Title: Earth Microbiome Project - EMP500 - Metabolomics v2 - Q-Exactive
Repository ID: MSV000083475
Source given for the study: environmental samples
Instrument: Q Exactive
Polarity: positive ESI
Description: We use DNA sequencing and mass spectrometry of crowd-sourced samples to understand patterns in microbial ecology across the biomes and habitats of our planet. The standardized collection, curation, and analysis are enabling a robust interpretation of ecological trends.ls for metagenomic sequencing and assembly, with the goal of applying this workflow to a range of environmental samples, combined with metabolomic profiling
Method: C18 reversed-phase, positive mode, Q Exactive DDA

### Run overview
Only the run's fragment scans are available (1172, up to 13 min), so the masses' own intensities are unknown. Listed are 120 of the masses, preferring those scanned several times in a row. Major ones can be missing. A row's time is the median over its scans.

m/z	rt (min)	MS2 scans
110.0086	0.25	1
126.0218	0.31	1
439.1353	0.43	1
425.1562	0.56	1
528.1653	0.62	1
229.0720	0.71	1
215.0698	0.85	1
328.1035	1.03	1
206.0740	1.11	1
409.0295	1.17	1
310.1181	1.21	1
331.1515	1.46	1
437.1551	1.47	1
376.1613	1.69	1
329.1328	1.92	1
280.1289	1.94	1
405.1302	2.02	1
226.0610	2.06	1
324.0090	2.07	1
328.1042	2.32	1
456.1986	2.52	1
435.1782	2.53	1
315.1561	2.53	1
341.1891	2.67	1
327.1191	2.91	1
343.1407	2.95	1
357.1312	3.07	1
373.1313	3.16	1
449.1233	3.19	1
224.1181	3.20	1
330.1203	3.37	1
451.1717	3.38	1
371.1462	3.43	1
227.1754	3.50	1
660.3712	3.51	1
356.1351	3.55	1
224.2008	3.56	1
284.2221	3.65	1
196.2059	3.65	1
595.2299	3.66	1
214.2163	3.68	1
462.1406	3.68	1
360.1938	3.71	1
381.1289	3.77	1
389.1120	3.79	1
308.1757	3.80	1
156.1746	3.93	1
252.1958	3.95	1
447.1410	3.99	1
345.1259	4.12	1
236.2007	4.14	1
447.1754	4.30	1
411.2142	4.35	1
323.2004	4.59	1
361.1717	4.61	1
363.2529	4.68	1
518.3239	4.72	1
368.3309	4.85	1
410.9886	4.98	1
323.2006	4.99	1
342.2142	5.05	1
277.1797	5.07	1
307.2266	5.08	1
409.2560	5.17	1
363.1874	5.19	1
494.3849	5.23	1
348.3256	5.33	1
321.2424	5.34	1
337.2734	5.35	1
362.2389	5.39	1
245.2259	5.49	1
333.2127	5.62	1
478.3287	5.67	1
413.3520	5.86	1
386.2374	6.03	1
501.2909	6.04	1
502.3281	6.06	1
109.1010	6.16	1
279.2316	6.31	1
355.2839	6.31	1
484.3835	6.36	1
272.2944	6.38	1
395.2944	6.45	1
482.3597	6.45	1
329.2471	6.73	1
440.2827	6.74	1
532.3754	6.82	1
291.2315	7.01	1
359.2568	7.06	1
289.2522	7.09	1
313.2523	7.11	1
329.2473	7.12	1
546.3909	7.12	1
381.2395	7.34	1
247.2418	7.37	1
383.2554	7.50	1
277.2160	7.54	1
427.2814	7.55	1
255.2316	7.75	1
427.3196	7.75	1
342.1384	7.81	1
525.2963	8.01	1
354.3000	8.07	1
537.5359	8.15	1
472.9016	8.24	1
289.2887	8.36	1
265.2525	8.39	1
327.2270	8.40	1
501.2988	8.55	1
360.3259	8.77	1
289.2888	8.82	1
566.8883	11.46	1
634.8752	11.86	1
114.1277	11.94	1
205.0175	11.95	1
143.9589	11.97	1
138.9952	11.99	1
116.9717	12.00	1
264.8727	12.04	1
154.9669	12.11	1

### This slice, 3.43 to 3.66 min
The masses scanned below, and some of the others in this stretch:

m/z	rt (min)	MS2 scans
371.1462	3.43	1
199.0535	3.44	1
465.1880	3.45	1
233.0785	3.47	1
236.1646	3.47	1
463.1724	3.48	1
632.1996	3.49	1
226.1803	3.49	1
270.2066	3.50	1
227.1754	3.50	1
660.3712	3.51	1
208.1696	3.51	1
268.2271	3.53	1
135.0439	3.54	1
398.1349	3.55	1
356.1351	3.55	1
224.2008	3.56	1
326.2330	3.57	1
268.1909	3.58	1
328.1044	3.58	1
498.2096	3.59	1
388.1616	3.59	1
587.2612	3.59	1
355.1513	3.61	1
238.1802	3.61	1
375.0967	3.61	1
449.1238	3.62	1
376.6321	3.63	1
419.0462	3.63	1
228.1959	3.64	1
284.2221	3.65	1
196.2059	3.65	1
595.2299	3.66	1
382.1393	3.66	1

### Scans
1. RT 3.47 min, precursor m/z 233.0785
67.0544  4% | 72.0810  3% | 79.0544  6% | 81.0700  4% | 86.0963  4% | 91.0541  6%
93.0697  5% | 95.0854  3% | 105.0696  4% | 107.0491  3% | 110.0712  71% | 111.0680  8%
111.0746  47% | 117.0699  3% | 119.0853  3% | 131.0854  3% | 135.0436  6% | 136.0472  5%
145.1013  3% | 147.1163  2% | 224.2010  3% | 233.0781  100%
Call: Ion formula C11H14NaO4+; adduct and structure open. This scan alone may not settle the call.

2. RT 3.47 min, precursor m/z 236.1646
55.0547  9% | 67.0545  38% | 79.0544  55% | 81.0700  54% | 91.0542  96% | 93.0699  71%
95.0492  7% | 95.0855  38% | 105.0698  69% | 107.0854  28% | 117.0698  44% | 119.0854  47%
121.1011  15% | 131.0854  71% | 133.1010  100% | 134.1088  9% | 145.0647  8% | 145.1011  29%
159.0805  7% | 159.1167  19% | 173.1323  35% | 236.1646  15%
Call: Ion formula C14H22NO2+; adduct and structure open. Confidence 1.00.
Peak formulas, by exact mass: m/z 55.0547 C4H7+ | m/z 67.0545 C5H7+ | m/z 79.0544 C6H7+ | m/z 81.0700 C6H9+ | m/z 91.0542 C7H7+ | m/z 93.0699 C7H9+ | m/z 95.0492 C6H7O+ | m/z 95.0855 C7H11+ | m/z 105.0698 C8H9+ | m/z 107.0854 C8H11+ | m/z 117.0698 C9H9+ | m/z 119.0854 C9H11+ | m/z 121.1011 C9H13+ | m/z 131.0854 C10H11+ | m/z 133.1010 C10H13+ | m/z 145.1011 C11H13+ loss of C3H9NO2 | m/z 159.0805 C11H11O+ | m/z 159.1167 C12H15+ loss of C2H7NO2 | m/z 173.1323 C13H17+ loss of CH5NO2 | m/z 236.1646 C14H22NO2+ precursor

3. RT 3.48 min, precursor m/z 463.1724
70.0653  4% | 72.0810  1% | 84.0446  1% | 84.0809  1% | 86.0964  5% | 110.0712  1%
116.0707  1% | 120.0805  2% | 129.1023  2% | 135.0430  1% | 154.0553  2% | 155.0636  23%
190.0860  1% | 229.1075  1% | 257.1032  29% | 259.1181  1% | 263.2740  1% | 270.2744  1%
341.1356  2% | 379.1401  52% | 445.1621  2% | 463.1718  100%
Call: Low-mass fragments fit 86.0964 C5H12N+, 70.0653 C4H8N+.

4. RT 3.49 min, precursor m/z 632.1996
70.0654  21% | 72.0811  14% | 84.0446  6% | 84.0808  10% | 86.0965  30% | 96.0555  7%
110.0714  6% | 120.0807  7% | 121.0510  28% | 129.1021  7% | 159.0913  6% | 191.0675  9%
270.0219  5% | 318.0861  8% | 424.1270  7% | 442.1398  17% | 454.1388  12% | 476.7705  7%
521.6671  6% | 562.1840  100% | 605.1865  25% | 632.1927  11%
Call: Low-mass fragments fit 159.0913 C10H11N2+, 129.1021 C6H13N2O+, 121.0510 C5H5N4+, 120.0807 C8H10N+, 110.0714 C5H8N3+, 96.0555 C4H6N3+, 86.0965 C5H12N+, 84.0808 C5H10N+, 84.0446 C4H6NO+, 72.0811 C4H10N+, 70.0654 C4H8N+.

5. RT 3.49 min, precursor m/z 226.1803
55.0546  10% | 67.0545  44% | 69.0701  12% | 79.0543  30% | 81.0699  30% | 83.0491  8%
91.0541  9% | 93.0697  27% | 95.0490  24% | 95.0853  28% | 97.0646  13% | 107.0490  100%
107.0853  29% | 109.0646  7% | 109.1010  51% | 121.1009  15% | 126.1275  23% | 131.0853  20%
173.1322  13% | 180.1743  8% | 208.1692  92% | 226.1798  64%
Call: Ion formula C13H24NO2+; adduct and structure open. Confidence 1.00.
Peak formulas, by exact mass: m/z 55.0546 C4H7+ | m/z 67.0545 C5H7+ | m/z 69.0701 C5H9+ | m/z 79.0543 C6H7+ | m/z 81.0699 C6H9+ | m/z 83.0491 C5H7O+ | m/z 91.0541 C7H7+ | m/z 93.0697 C7H9+ | m/z 95.0490 C6H7O+ | m/z 95.0853 C7H11+ | m/z 97.0646 C6H9O+ | m/z 107.0490 C7H7O+ | m/z 107.0853 C8H11+ | m/z 109.0646 C7H9O+ | m/z 109.1010 C8H13+ | m/z 121.1009 C9H13+ | m/z 126.1275 C8H16N+ | m/z 131.0853 C10H11+ | m/z 173.1322 C13H17+ loss of 2 H2O + NH3 | m/z 180.1743 C12H22N+ loss of CH2O2 | m/z 208.1692 C13H22NO+ loss of H2O | m/z 226.1798 C13H24NO2+ precursor

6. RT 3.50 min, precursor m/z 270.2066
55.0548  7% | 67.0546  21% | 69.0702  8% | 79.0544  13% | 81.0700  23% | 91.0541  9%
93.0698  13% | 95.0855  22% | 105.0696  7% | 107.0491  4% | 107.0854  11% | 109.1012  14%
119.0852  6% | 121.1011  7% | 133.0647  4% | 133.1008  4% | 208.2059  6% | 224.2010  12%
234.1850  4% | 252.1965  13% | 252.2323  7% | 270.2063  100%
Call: Ion formula C15H28NO3+; adduct and structure open. Confidence 1.00.
Peak formulas, by exact mass: m/z 55.0548 C4H7+ | m/z 67.0546 C5H7+ | m/z 69.0702 C5H9+ | m/z 79.0544 C6H7+ | m/z 81.0700 C6H9+ | m/z 91.0541 C7H7+ | m/z 93.0698 C7H9+ | m/z 95.0855 C7H11+ | m/z 105.0696 C8H9+ | m/z 107.0491 C7H7O+ | m/z 107.0854 C8H11+ | m/z 109.1012 C8H13+ | m/z 119.0852 C9H11+ | m/z 121.1011 C9H13+ | m/z 133.0647 C9H9O+ | m/z 133.1008 C10H13+ | m/z 208.2059 C14H26N+ loss of CH2O3 | m/z 224.2010 C14H26NO+ loss of CH2O2 | m/z 234.1850 C15H24NO+ loss of 2 H2O | m/z 270.2063 C15H28NO3+ precursor

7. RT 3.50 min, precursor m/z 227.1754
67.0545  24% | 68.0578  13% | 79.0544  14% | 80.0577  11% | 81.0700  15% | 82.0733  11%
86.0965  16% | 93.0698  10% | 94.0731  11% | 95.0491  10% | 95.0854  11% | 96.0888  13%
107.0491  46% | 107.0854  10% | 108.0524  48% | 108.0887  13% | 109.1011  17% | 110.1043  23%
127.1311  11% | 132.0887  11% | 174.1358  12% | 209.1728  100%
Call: Low-mass fragments fit 109.1011 C8H13+, 107.0854 C8H11+, 95.0854 C7H11+, 95.0491 C6H7O+, 93.0698 C7H9+, 86.0965 C5H12N+, 81.0700 C6H9+, 79.0544 C6H7+, 67.0545 C5H7+.

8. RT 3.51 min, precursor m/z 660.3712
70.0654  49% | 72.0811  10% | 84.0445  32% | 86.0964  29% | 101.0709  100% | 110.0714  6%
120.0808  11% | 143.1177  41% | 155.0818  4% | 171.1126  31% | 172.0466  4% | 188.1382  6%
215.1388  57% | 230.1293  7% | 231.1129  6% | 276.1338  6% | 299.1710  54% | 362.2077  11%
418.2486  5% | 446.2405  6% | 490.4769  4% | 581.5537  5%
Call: Ion C32H50N7O8+, likely [M+H]+ of C32H49N7O8; structure open. Confidence 0.98. Class: Polypeptides.
Structure candidates for C32H49N7O8 [M+H]+, most likely first: CC(C)CC(NC(=O)CN)C(=O)NC(CCC(N)=O)C(=O)NC(Cc1ccccc1)C(=O)N1CCCC1C(=O)NC(C(=O)O)C(C)C (in silico), p=0.15 | not listed, p=0.85
Peak formulas, by exact mass: m/z 70.0654 C4H8N+ | m/z 72.0811 C4H10N+ | m/z 84.0445 C4H6NO+ | m/z 86.0964 C5H12N+ | m/z 101.0709 C4H9N2O+ | m/z 110.0714 C5H8N3+ | m/z 120.0808 C8H10N+ | m/z 143.1177 C7H15N2O+ | m/z 171.1126 C8H15N2O2+ | m/z 188.1382 C8H18N3O2+ | m/z 215.1388 C10H19N2O3+ | m/z 230.1293 C13H16N3O+ | m/z 231.1129 C13H15N2O2+ | m/z 276.1338 C14H18N3O3+ | m/z 299.1710 C13H23N4O4+ | m/z 418.2486 C26H32N3O2+

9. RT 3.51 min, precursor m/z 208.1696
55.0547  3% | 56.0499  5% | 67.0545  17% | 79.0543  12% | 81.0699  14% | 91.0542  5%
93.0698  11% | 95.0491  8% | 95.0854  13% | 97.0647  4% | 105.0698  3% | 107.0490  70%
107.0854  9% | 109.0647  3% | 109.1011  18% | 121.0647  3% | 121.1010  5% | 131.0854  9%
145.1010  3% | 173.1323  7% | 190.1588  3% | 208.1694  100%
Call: Ion formula C13H22NO+; adduct and structure open. Confidence 0.96.
Peak formulas, by exact mass: m/z 55.0547 C4H7+ | m/z 56.0499 C3H6N+ | m/z 67.0545 C5H7+ | m/z 79.0543 C6H7+ | m/z 81.0699 C6H9+ | m/z 91.0542 C7H7+ | m/z 93.0698 C7H9+ | m/z 95.0491 C6H7O+ | m/z 95.0854 C7H11+ | m/z 97.0647 C6H9O+ | m/z 105.0698 C8H9+ | m/z 107.0490 C7H7O+ | m/z 107.0854 C8H11+ | m/z 109.0647 C7H9O+ loss of C6H13N | m/z 109.1011 C8H13+ loss of C5H9NO | m/z 121.0647 C8H9O+ loss of C5H13N | m/z 121.1010 C9H13+ loss of C4H9NO | m/z 131.0854 C10H11+ | m/z 145.1010 C11H13+ | m/z 173.1323 C13H17+ loss of H2O + NH3 | m/z 190.1588 C13H20N+ loss of H2O | m/z 208.1694 C13H22NO+ precursor

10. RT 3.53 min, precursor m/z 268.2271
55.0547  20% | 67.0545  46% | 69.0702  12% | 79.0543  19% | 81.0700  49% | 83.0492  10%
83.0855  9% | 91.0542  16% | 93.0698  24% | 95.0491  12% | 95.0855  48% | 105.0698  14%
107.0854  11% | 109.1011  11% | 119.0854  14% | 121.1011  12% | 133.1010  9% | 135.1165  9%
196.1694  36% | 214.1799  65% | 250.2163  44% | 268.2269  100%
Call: Ion formula C16H30NO2+; adduct and structure open. Confidence 0.99.
Peak formulas, by exact mass: m/z 55.0547 C4H7+ | m/z 67.0545 C5H7+ | m/z 69.0702 C5H9+ | m/z 79.0543 C6H7+ | m/z 81.0700 C6H9+ | m/z 83.0492 C5H7O+ | m/z 83.0855 C6H11+ | m/z 91.0542 C7H7+ | m/z 93.0698 C7H9+ | m/z 95.0491 C6H7O+ | m/z 95.0855 C7H11+ | m/z 105.0698 C8H9+ | m/z 107.0854 C8H11+ | m/z 109.1011 C8H13+ | m/z 119.0854 C9H11+ | m/z 121.1011 C9H13+ | m/z 133.1010 C10H13+ | m/z 135.1165 C10H15+ | m/z 196.1694 C12H22NO+ loss of C4H8O | m/z 214.1799 C12H24NO2+ loss of C4H6 | m/z 250.2163 C16H28NO+ loss of H2O | m/z 268.2269 C16H30NO2+ precursor

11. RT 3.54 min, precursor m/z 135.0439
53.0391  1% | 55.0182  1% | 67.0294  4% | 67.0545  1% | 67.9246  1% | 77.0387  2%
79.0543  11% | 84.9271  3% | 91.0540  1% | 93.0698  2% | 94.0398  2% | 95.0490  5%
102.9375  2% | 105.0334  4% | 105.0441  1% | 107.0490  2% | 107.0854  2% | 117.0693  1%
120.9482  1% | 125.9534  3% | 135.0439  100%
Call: Ion formula C8H7O2+; adduct and structure open. Confidence 0.93.
Peak formulas, by exact mass: m/z 53.0391 C4H5+ loss of C4H2O2 | m/z 55.0182 C3H3O+ loss of C5H4O | m/z 77.0387 C6H5+ loss of C2H2O2 | m/z 79.0543 C6H7+ loss of C2O2 | m/z 91.0540 C7H7+ loss of CO2 | m/z 105.0334 C7H5O+ loss of CH2O | m/z 107.0490 C7H7O+ loss of CO | m/z 135.0439 C8H7O2+ precursor

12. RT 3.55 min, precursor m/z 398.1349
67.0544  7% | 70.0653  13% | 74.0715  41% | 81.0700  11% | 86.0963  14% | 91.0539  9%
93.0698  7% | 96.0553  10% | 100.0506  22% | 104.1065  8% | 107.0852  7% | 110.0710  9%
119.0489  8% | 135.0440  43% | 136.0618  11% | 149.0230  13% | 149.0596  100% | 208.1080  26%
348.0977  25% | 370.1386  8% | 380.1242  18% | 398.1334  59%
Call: Best ion formula, uncertain: C20H20N3O6+. Confidence 0.70.
Peak formulas, by exact mass: m/z 67.0544 C5H7+ | m/z 70.0653 C4H8N+ | m/z 81.0700 C6H9+ | m/z 86.0963 C5H12N+ | m/z 91.0539 C7H7+ | m/z 93.0698 C7H9+ | m/z 96.0553 C4H6N3+ | m/z 100.0506 C3H6N3O+ | m/z 107.0852 C8H11+ | m/z 110.0710 C5H8N3+ | m/z 119.0489 C8H7O+ | m/z 135.0440 C8H7O2+ | m/z 149.0230 C8H5O3+ | m/z 149.0596 C9H9O2+ | m/z 208.1080 C10H14N3O2+ | m/z 348.0977 C19H14N3O4+ | m/z 370.1386 C19H20N3O5+ loss of CO | m/z 380.1242 C20H18N3O5+ loss of H2O | m/z 398.1334 C20H20N3O6+ precursor

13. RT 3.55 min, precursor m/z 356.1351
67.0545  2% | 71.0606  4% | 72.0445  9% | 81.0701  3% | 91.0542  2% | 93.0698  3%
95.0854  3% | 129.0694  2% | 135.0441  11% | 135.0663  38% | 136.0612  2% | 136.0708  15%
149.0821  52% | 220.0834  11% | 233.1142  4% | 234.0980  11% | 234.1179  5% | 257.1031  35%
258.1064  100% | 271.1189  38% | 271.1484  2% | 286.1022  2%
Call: Low-mass fragments fit 149.0821 C7H9N4+, 135.0663 C6H7N4+, 72.0445 C3H6NO+.

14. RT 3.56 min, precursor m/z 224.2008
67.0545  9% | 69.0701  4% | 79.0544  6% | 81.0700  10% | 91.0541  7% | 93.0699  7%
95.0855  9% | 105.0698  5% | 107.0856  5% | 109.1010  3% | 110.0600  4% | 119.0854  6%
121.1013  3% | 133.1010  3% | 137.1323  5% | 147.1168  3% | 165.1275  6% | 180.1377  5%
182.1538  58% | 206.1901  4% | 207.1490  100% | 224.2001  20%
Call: Ion C14H26NO+, likely [M+H]+ of C14H25NO; structure open.

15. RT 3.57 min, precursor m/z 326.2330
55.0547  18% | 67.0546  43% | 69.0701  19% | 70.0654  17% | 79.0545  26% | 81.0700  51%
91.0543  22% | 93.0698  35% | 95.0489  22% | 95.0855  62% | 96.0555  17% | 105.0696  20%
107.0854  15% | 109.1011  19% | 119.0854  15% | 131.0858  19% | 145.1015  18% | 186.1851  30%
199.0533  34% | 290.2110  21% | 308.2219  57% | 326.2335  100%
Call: Best ion formula, uncertain: C18H32NO4+. Confidence 0.70.
Peak formulas, by exact mass: m/z 55.0547 C4H7+ | m/z 67.0546 C5H7+ | m/z 69.0701 C5H9+ | m/z 70.0654 C4H8N+ | m/z 79.0545 C6H7+ | m/z 81.0700 C6H9+ | m/z 91.0543 C7H7+ | m/z 93.0698 C7H9+ | m/z 95.0489 C6H7O+ | m/z 95.0855 C7H11+ | m/z 105.0696 C8H9+ | m/z 107.0854 C8H11+ | m/z 109.1011 C8H13+ | m/z 119.0854 C9H11+ | m/z 131.0858 C10H11+ | m/z 145.1015 C11H13+ | m/z 186.1851 C11H24NO+ | m/z 290.2110 C18H28NO2+ loss of 2 H2O | m/z 308.2219 C18H30NO3+ loss of H2O | m/z 326.2335 C18H32NO4+ precursor

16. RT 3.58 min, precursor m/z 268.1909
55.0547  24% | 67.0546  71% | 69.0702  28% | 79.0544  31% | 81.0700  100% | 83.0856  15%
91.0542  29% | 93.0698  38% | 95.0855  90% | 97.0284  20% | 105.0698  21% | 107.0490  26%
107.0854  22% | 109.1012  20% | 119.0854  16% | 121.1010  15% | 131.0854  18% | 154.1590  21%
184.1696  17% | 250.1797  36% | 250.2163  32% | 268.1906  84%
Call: Best ion formula, uncertain: C15H26NO3+. Confidence 0.88.
Peak formulas, by exact mass: m/z 55.0547 C4H7+ | m/z 67.0546 C5H7+ | m/z 69.0702 C5H9+ | m/z 79.0544 C6H7+ | m/z 81.0700 C6H9+ | m/z 83.0856 C6H11+ | m/z 91.0542 C7H7+ | m/z 93.0698 C7H9+ | m/z 95.0855 C7H11+ | m/z 97.0284 C5H5O2+ | m/z 105.0698 C8H9+ | m/z 107.0490 C7H7O+ | m/z 107.0854 C8H11+ | m/z 109.1012 C8H13+ | m/z 119.0854 C9H11+ | m/z 121.1010 C9H13+ | m/z 131.0854 C10H11+ | m/z 154.1590 C10H20N+ | m/z 184.1696 C11H22NO+ loss of C4H4O2 | m/z 250.1797 C15H24NO2+ loss of H2O | m/z 268.1906 C15H26NO3+ precursor

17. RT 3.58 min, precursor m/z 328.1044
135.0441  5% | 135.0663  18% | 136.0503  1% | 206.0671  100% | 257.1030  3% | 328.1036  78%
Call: Tentative formulas, best first: C15H14N5O4+, score 0.13. Low-mass fragments fit 135.0663 C6H7N4+.

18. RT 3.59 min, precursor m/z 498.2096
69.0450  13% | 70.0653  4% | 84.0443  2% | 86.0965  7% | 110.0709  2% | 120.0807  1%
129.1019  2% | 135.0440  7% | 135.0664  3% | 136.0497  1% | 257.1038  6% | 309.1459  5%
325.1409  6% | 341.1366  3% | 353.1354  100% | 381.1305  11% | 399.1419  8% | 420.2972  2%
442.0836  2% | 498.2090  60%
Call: Low-mass fragments fit 86.0965 C5H12N+, 69.0450 C3H5N2+.

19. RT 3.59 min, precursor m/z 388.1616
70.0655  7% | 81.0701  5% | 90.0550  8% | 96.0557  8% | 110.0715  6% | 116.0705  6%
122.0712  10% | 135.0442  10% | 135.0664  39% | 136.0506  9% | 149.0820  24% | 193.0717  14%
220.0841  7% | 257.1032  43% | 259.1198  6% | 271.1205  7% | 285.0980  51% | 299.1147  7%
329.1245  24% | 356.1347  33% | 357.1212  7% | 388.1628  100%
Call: Tentative formulas, best first: C18H22N5O5+, score 0.11. Neutral losses: CH4O to 356.1347, C5H7NO3 to 259.1198. Low-mass fragments fit 149.0820 C7H9N4+, 135.0664 C6H7N4+, 122.0712 C6H8N3+, 116.0705 C5H10NO2+, 110.0715 C5H8N3+, 96.0557 C4H6N3+, 90.0550 C3H8NO2+, 81.0701 C6H9+, 70.0655 C4H8N+.

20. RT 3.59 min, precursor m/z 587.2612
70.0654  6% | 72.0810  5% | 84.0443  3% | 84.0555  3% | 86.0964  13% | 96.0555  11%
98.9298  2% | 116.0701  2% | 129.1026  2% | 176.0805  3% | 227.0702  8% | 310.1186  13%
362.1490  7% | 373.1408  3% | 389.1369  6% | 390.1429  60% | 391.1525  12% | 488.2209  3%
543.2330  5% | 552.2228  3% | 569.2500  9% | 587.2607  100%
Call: Best ion formula, uncertain: C31H35N6O6+. Confidence 0.57.
Peak formulas, by exact mass: m/z 70.0654 C4H8N+ | m/z 72.0810 C4H10N+ | m/z 84.0443 C4H6NO+ | m/z 84.0555 C3H6N3+ | m/z 86.0964 C5H12N+ | m/z 96.0555 C4H6N3+ | m/z 116.0701 C5H10NO2+ | m/z 227.0702 C14H11O3+ | m/z 310.1186 C17H16N3O3+ | m/z 362.1490 C21H20N3O3+ | m/z 373.1408 C20H17N6O2+ | m/z 390.1429 C20H18N6O3+• | m/z 543.2330 C29H31N6O5+ loss of C2H4O | m/z 552.2228 C31H30N5O5+ loss of H2O + NH3 | m/z 569.2500 C31H33N6O5+ loss of H2O | m/z 587.2607 C31H35N6O6+ precursor

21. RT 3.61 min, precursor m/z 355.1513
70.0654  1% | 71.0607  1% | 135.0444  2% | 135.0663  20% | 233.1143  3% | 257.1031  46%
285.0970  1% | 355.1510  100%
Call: Best ion formula, uncertain: C19H24NaO5+. This ion alone may not settle the call.

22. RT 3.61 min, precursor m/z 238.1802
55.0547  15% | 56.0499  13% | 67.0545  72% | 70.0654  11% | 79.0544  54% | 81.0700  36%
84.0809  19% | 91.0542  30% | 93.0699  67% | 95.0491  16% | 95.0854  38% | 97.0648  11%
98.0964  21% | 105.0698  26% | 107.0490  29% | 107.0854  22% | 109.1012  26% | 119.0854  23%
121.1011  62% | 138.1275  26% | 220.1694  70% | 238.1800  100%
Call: Ion formula C14H24NO2+; adduct and structure open. Confidence 0.98.
Structure candidates for C14H23NO2 [M+H]+, most likely first: 14-aminotetradeca-4,7,10-trienoic acid, NCCCC=CCC=CCC=CCCC(=O)O, p=0.19 | not listed, p=0.81
Peak formulas, by exact mass: m/z 55.0547 C4H7+ | m/z 56.0499 C3H6N+ | m/z 67.0545 C5H7+ | m/z 70.0654 C4H8N+ | m/z 79.0544 C6H7+ | m/z 81.0700 C6H9+ | m/z 84.0809 C5H10N+ | m/z 91.0542 C7H7+ | m/z 93.0699 C7H9+ | m/z 95.0491 C6H7O+ | m/z 95.0854 C7H11+ | m/z 97.0648 C6H9O+ | m/z 98.0964 C6H12N+ | m/z 105.0698 C8H9+ | m/z 107.0490 C7H7O+ | m/z 107.0854 C8H11+ | m/z 109.1012 C8H13+ | m/z 119.0854 C9H11+ | m/z 121.1011 C9H13+ | m/z 138.1275 C9H16N+ | m/z 220.1694 C14H22NO+ loss of H2O | m/z 238.1800 C14H24NO2+ precursor

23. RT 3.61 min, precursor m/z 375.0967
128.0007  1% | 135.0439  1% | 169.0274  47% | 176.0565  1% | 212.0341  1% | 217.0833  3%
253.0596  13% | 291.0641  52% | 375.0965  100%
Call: Tentative formulas, best first: C13H19N4O7S+, score 0.38.

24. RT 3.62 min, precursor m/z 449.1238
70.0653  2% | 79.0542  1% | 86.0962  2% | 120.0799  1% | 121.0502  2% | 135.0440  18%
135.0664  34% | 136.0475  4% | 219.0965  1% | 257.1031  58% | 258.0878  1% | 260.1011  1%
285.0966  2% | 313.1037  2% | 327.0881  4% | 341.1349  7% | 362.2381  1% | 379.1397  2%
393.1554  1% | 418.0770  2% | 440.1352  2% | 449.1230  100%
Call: [M+H]+ of C18H20N6O6S; a weak lead is CN1C(=O)C(=Nc2nc(Cc3ccc4c(c3)OCO4)cn2C)NC1=NCCS(=O)(=O)O or something close to it. Confidence 0.52. Class: Carboxylic acids and derivatives.
Structure candidates for C18H20N6O6S [M+H]+, most likely first: CN1C(=O)C(=Nc2nc(Cc3ccc4c(c3)OCO4)cn2C)NC1=NCCS(=O)(=O)O, p=0.28 | not listed, p=0.72
Peak formulas, by exact mass: m/z 135.0664 C6H7N4+ | m/z 313.1037 C14H13N6O3+ | m/z 341.1349 C16H17N6O3+ | m/z 449.1230 C18H21N6O6S+ precursor

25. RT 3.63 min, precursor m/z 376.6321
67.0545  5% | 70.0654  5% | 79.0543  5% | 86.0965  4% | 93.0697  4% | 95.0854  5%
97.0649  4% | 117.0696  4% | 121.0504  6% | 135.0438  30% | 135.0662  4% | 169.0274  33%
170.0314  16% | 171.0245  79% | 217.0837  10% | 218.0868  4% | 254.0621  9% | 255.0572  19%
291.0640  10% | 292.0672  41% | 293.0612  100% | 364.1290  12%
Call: Low-mass fragments fit 121.0504 C5H5N4+, 95.0854 C7H11+, 70.0654 C4H8N+.

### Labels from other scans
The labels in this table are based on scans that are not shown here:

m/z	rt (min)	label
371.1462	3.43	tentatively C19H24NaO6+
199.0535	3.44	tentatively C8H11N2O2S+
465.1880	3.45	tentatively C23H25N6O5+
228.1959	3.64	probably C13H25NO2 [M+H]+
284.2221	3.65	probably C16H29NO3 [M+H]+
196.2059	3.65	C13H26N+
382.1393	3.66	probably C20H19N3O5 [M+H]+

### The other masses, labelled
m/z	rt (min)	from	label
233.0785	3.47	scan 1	probably C11H14NaO4+
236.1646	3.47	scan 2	C14H22NO2+
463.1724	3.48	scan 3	unlabelled
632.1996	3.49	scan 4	unlabelled
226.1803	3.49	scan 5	C13H24NO2+
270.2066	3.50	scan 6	C15H28NO3+
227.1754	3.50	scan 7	unlabelled
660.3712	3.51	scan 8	probably C32H49N7O8 [M+H]+
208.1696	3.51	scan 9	C13H22NO+
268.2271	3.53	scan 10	C16H30NO2+
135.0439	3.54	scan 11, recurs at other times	C8H7O2+ (perhaps background, or a peak's tail)
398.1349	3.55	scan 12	tentatively C20H20N3O6+
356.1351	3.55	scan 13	unlabelled
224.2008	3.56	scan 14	probably C14H25NO [M+H]+
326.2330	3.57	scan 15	tentatively C18H32NO4+
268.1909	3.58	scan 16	tentatively C15H26NO3+
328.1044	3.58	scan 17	unlabelled
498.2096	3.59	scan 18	unlabelled
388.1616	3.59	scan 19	unlabelled
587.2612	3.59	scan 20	tentatively C31H35N6O6+
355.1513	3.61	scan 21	tentatively C19H24NaO5+
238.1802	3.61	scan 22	C14H24NO2+
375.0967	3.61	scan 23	unlabelled
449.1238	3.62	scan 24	tentatively CN1C(=O)C(=Nc2nc(Cc3ccc4c(c3)OCO4)cn2C)NC1=NCCS(=O)(=O)O or an isomer, C18H20N6O6S [M+H]+
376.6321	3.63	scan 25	unlabelled
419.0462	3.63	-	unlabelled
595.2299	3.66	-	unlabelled